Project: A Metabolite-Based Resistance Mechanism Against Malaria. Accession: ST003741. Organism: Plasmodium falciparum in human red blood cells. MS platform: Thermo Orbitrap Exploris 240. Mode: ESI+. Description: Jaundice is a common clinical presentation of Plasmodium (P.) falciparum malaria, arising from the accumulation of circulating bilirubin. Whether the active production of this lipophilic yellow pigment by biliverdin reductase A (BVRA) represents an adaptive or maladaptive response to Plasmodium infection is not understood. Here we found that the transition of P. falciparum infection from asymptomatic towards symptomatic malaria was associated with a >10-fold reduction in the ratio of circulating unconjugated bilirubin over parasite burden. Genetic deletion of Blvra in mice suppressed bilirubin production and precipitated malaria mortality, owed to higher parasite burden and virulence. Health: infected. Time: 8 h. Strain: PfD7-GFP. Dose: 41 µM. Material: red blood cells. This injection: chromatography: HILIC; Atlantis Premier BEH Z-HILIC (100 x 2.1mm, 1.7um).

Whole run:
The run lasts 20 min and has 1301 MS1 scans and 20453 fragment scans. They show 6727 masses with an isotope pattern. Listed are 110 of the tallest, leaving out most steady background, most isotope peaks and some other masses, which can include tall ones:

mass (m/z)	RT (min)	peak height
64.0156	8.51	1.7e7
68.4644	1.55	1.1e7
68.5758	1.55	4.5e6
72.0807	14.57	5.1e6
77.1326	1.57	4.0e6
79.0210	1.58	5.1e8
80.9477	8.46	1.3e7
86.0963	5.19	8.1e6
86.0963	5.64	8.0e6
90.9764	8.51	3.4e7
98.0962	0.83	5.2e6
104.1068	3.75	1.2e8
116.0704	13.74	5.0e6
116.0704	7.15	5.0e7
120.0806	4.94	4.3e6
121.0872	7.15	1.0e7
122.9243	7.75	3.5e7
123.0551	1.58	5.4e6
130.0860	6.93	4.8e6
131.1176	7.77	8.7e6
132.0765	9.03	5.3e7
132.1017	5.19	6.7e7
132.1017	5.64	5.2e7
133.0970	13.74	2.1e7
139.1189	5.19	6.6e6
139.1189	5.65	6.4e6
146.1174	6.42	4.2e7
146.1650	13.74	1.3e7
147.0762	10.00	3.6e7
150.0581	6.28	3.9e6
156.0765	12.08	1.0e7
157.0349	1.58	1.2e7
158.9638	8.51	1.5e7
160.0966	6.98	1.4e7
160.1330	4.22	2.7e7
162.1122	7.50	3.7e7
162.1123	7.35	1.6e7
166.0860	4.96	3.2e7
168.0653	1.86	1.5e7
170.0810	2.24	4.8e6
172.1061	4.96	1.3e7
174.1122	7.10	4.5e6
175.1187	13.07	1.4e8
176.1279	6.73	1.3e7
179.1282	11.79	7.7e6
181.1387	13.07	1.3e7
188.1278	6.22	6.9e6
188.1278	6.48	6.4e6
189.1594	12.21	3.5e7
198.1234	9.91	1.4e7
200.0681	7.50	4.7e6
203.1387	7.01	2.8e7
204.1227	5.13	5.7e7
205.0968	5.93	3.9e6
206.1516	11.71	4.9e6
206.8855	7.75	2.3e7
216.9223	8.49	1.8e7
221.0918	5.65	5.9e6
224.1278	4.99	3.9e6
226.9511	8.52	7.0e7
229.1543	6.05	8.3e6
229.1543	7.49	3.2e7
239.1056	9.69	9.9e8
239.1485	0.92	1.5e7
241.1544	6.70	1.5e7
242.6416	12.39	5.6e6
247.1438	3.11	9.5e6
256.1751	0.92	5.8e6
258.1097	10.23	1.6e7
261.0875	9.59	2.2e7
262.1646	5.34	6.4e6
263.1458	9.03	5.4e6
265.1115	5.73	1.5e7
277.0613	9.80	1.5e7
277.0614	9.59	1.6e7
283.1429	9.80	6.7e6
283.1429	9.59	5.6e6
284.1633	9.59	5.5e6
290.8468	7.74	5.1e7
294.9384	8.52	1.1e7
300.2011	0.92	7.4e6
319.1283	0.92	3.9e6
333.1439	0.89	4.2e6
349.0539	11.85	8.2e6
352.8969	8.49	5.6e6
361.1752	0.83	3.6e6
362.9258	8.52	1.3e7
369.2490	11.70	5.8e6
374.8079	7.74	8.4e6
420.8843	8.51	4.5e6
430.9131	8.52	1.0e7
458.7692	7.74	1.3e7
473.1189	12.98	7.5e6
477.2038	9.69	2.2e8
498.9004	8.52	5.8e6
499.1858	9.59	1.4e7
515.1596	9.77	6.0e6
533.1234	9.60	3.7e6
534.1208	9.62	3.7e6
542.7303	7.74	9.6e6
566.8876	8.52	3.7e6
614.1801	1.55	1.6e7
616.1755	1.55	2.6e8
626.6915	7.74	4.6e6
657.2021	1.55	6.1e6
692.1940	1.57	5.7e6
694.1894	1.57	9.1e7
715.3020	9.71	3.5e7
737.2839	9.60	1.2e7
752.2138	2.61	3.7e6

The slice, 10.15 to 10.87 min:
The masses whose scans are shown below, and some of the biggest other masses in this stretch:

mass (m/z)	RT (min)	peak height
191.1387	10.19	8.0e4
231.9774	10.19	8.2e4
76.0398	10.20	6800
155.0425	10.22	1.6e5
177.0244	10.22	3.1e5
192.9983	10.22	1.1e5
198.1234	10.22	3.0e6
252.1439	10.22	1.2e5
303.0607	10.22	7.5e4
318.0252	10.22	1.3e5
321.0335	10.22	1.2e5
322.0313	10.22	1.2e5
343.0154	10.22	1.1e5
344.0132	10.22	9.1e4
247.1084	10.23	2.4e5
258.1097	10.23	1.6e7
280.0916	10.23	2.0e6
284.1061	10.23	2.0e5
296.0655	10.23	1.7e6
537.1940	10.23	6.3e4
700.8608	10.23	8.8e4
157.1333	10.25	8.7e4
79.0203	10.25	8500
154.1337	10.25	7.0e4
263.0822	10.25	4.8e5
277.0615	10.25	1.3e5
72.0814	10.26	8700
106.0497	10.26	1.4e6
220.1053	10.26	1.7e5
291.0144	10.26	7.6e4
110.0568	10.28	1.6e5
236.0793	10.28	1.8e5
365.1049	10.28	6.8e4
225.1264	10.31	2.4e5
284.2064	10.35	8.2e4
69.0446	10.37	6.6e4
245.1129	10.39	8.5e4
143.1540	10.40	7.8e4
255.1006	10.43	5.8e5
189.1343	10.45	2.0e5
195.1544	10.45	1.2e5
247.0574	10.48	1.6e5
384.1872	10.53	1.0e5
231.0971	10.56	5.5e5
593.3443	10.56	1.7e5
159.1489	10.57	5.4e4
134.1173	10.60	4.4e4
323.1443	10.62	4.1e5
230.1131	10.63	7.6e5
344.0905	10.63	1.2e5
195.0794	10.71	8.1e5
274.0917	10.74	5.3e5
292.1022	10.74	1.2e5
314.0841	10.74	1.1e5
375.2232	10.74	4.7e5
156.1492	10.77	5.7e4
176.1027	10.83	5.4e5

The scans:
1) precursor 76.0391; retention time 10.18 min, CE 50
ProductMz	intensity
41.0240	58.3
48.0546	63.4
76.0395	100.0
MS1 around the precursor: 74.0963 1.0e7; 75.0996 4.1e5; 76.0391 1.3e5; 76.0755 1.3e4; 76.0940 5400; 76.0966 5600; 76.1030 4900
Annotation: Tentative composition C2H6NO2+. A better scan would help confirm this. Much of the strong signal is not assigned to this ion.

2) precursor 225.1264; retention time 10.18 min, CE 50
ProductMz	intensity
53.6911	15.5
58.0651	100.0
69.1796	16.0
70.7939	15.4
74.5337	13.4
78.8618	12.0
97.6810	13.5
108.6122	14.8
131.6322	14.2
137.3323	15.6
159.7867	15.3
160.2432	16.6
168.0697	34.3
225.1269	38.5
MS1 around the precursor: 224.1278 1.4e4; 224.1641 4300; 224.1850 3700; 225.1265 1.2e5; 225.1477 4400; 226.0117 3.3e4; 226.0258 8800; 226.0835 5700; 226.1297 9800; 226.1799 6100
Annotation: Composition C8H21N2O3S+; not identified further.

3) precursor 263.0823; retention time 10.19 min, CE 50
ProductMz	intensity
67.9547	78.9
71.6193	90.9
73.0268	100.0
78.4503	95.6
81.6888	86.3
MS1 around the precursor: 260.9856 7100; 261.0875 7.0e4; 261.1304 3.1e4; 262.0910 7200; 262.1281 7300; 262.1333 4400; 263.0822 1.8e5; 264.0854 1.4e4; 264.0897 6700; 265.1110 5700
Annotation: Composition C8H20KN2O3S+; not identified further. Another ion of the same compound would help confirm this. Much of the strong signal is not assigned to this ion.

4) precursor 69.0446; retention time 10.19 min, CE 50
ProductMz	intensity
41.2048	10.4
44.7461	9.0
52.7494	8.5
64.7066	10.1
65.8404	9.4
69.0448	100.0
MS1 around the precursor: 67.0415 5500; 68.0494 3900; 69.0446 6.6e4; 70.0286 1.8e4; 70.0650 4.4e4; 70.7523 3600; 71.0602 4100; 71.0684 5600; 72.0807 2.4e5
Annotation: Composition C3H5N2+; not identified further. Another ion of the same compound would help confirm this.

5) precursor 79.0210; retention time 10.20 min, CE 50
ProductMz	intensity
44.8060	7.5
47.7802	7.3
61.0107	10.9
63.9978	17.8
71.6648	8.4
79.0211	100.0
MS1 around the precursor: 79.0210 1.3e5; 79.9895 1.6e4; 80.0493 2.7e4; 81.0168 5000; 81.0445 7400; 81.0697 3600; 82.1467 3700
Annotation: [M+H]+ of C2H6OS, probably Dimethyl sulfoxide, C[S+](C)[O-].
Chance of each structure for C2H6OS [M+H]+: Dimethyl sulfoxide, C[S+](C)[O-], p=0.90; not listed, p=0.10

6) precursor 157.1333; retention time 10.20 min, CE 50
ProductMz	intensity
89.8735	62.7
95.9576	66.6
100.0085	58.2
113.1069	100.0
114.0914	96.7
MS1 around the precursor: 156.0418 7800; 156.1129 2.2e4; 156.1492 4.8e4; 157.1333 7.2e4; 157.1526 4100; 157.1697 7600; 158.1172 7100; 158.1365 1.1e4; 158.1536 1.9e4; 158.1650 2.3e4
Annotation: Fragment formulas: 114.0914 C6H12NO+, 113.1069 C6H13N2+. Ion C8H17N2O+, likely [M+H]+ of C8H16N2O; structure open.

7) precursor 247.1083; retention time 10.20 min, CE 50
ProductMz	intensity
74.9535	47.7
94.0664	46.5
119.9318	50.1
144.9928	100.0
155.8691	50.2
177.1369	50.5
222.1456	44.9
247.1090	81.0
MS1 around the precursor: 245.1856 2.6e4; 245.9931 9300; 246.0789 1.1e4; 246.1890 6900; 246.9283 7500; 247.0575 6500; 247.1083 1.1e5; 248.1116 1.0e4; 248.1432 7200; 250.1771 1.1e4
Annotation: Composition C8H20N2NaO3S+; not identified further. Another ion of the same compound would help confirm this.

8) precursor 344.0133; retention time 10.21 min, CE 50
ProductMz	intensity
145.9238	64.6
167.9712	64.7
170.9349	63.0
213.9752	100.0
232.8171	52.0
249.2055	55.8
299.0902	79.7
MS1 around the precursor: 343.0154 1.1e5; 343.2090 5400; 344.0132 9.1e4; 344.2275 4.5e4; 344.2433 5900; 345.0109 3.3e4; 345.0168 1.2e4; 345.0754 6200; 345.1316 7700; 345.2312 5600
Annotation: Likely inorganic or metal-containing ion.

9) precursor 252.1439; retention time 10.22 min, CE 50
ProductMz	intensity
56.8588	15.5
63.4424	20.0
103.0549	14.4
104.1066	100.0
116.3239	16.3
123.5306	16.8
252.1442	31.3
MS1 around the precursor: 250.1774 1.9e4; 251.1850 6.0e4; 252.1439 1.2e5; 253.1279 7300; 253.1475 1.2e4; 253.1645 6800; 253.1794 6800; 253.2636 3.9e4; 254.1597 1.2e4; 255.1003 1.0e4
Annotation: Tentative composition C10H22NO6+. A better scan would help confirm this.

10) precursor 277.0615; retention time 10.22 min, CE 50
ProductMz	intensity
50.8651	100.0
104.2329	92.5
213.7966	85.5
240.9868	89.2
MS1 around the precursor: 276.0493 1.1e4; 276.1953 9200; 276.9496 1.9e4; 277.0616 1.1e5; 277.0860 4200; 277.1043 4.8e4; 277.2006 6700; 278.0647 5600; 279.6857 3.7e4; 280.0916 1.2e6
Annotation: Composition C8H18KN2O4S+; not identified further. Another ion of the same compound would help confirm this. Much of the strong signal is not assigned to this ion.

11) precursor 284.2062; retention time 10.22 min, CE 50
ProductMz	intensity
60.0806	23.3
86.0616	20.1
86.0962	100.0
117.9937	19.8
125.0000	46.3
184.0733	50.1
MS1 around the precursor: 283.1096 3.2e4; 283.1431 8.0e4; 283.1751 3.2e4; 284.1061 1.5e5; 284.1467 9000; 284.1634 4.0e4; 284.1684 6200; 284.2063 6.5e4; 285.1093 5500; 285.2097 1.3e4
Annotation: Unassigned. The spectrum may be mixed.

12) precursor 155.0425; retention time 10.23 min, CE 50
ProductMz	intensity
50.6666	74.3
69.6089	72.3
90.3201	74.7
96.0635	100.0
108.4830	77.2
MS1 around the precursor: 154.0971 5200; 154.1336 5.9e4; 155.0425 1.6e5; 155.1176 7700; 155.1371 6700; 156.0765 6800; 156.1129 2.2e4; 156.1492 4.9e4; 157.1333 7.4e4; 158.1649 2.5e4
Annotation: Composition C4H8N2NaO3+; not identified further. Another ion of the same compound would help confirm this. Much of the strong signal is not assigned to this ion.

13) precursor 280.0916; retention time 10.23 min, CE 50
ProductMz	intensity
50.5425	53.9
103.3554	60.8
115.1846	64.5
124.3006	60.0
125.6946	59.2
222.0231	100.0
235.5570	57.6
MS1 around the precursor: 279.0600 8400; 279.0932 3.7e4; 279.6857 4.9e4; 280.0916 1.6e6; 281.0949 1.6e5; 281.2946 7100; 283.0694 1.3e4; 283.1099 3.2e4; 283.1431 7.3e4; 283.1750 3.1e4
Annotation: Composition C8H20NNaO6P+; not identified further. A better scan would help confirm this. Much of the strong signal is not assigned to this ion.

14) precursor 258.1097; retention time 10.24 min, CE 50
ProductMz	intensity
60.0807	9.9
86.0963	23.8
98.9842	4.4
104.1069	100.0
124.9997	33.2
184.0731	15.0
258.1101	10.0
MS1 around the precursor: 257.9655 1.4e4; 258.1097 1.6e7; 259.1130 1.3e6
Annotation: Appears at about the same time as scan 13, and the two masses fit one molecule, C8H20NO6P, as [M+Na]+ there and [M+H]+ here. Losses: C3H6O2 (methyl acetate or propionic acid) to 184.0731. Diagnostic: 184.0731 phosphocholine head group, 104.1069 choline. Neutral formula C8H20NO6P ([M+H]+); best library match Glycero-3-phosphocholine, SMILES C[N+](C)(C)CCOP(=O)([O-])OCC(O)CO.

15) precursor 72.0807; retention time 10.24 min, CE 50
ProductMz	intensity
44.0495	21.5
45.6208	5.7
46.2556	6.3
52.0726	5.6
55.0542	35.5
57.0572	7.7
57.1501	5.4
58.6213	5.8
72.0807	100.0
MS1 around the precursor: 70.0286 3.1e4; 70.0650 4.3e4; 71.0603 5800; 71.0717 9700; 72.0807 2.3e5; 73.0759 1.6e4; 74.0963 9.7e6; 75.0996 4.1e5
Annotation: Ion C4H10N+, likely [M+H]+ of C4H9N; structure open.
Chance of each structure: Pyrrolidine, C1CCNC1 as [M+H]+, p=0.21; 1-amino-2-methylpropan-2-ol, CC(C)(O)CN as [M+H-H2O]+, p=0.05; not listed, p=0.74

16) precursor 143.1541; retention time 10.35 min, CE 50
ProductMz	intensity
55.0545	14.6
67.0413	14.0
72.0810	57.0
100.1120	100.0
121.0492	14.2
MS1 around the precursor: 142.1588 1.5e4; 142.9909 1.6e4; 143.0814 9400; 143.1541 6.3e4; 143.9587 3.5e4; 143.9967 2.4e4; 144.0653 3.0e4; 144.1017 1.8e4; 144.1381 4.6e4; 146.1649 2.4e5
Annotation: Assigned ions: 100.1120 C6H14N+, 72.0810 C4H10N+, 55.0545 C4H7+. Composition C8H19N2+; not identified further.

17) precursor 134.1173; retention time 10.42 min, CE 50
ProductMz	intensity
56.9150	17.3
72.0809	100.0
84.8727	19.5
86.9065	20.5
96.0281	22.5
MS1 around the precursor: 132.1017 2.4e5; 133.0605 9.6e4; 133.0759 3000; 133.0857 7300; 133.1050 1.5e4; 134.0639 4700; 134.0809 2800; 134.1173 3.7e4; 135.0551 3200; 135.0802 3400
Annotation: Ion C6H16NO2+, likely [M+H]+ of C6H15NO2; structure open.

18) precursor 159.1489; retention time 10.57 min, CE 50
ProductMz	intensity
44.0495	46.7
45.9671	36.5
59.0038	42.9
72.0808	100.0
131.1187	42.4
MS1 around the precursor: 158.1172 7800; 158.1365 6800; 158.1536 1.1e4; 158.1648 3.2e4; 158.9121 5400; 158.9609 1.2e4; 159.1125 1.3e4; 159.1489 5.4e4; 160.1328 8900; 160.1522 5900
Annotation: Composition C8H19N2O+; not identified further.

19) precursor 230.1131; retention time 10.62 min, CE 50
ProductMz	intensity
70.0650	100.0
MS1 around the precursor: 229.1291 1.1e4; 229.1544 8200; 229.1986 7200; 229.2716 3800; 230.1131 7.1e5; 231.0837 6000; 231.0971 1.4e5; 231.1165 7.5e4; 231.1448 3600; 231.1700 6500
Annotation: Composition C9H16N3O4+; not identified further.
Chance of each structure for C9H15N3O4 [M+H]+: Pro-Gly-Gly, O=C(O)CNC(=O)CNC(=O)C1CCCN1, p=0.20; not listed, p=0.80

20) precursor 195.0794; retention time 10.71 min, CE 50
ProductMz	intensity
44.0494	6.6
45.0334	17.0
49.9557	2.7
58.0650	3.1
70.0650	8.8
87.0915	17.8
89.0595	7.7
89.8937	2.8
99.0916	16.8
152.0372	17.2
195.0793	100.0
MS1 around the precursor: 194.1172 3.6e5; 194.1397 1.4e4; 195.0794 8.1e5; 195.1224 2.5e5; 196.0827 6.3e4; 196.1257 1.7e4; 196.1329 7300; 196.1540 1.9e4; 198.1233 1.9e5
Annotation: Composition C6H15N2O3S+; not identified further. Likely class: Diazinanes.

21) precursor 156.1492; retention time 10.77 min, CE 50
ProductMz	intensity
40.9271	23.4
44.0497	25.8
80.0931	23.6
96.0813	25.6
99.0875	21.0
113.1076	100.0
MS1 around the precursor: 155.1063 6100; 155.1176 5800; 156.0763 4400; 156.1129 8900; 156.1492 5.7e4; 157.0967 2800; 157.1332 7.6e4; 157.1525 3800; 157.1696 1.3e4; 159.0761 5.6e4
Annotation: Fragment formulas: 113.1076 C6H13N2+, 96.0813 C6H10N+, 44.0497 C2H6N+. Ion C8H18N3+, likely [M+H]+ of C8H17N3; structure open.

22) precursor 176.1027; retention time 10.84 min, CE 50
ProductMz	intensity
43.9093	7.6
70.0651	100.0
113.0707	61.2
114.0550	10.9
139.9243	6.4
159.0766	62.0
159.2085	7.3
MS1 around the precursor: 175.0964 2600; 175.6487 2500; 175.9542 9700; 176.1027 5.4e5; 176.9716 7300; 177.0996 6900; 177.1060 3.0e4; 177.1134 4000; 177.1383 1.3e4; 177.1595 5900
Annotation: Best structure, with high confidence: Citrulline, NC(=O)NCCCC(N)C(=O)O (C6H13N3O3, [M+H]+). Likely class: Carboxylic acids and derivatives.
Chance of each structure for C6H13N3O3 [M+H]+: Citrulline, NC(=O)NCCCC(N)C(=O)O, p=0.94; not listed, p=0.06

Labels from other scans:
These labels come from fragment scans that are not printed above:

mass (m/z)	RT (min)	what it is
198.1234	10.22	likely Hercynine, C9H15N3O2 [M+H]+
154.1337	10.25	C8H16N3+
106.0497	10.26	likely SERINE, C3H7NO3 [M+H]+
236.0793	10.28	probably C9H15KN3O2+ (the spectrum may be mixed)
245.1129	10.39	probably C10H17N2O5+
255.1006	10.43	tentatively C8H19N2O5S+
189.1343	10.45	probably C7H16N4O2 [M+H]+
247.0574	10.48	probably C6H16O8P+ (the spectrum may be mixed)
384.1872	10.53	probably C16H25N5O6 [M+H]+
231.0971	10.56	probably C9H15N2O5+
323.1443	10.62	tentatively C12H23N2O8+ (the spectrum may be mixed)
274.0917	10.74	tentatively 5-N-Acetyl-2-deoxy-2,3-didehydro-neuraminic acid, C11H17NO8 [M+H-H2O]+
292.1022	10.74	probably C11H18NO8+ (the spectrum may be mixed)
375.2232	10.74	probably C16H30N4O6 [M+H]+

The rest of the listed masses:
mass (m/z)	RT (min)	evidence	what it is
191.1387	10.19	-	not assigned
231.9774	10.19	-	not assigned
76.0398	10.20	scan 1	tentatively C2H6NO2+ (the spectrum may be mixed)
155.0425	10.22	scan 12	probably C4H8N2NaO3+ (the spectrum may be mixed)
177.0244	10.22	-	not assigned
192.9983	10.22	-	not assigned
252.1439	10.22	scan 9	tentatively C10H22NO6+
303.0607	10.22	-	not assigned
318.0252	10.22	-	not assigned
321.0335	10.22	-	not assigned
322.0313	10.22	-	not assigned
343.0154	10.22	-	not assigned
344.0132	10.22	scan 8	probably an inorganic or metal-containing ion
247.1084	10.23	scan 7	probably C8H20N2NaO3S+
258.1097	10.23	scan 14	putatively Glycero-3-phosphocholine, C8H20NO6P [M+H]+
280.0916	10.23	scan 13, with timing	probably [M+Na]+ of the molecule that gives 258.1097 (putatively Glycero-3-phosphocholine)
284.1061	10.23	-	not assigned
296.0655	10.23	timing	probably [M+K]+ of the molecule that gives 258.1097 (putatively Glycero-3-phosphocholine)
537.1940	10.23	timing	probably [2M+Na]+ of the molecule that gives 258.1097 (putatively Glycero-3-phosphocholine)
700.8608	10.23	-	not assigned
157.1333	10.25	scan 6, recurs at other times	probably C8H16N2O [M+H]+ (perhaps background, or a peak's tail)
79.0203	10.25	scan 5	likely Dimethyl sulfoxide, C2H6OS [M+H]+, usually a lab contaminant
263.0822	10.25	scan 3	probably C8H20KN2O3S+ (the spectrum may be mixed)
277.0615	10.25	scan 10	probably C8H18KN2O4S+ (the spectrum may be mixed)
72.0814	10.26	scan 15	probably C4H9N [M+H]+
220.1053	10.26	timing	probably [M+Na]+ of the molecule that gives 198.1234 (likely Hercynine)
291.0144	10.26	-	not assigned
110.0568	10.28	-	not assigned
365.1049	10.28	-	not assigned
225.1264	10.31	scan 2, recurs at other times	probably C8H21N2O3S+ (perhaps background, or a peak's tail)
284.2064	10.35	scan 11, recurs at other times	not assigned (perhaps background, or a peak's tail)
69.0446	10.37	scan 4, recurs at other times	probably C3H5N2+ (perhaps background, or a peak's tail)
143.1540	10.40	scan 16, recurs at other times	C8H19N2+ (perhaps background, or a peak's tail)
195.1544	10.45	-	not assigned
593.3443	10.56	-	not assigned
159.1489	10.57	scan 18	C8H19N2O+
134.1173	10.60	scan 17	probably C6H15NO2 [M+H]+
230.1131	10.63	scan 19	C9H16N3O4+
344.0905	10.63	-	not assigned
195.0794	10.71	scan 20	C6H15N2O3S+
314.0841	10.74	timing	probably [M+Na]+ of the molecule that gives 274.0917 (C11H17NO8)
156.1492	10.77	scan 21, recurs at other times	probably C8H17N3 [M+H]+ (perhaps background, or a peak's tail)
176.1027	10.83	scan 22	Citrulline, C6H13N3O3 [M+H]+

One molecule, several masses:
- At 10.22 min, 2 masses probably come from one molecule, likely Hercynine (C9H15N3O2): 198.1234 [M+H]+ and 220.1053 [M+Na]+.
- At 10.23 min, 4 masses probably come from one molecule, putatively Glycero-3-phosphocholine (C8H20NO6P): 258.1097 [M+H]+, 280.0916 [M+Na]+, 296.0655 [M+K]+ and 537.1940 [2M+Na]+.
- At 10.74 min, 2 masses probably come from one molecule, tentatively 5-N-Acetyl-2-deoxy-2,3-didehydro-neuraminic acid (C11H17NO8): 274.0917 [M+H-H2O]+ and 314.0841 [M+Na]+.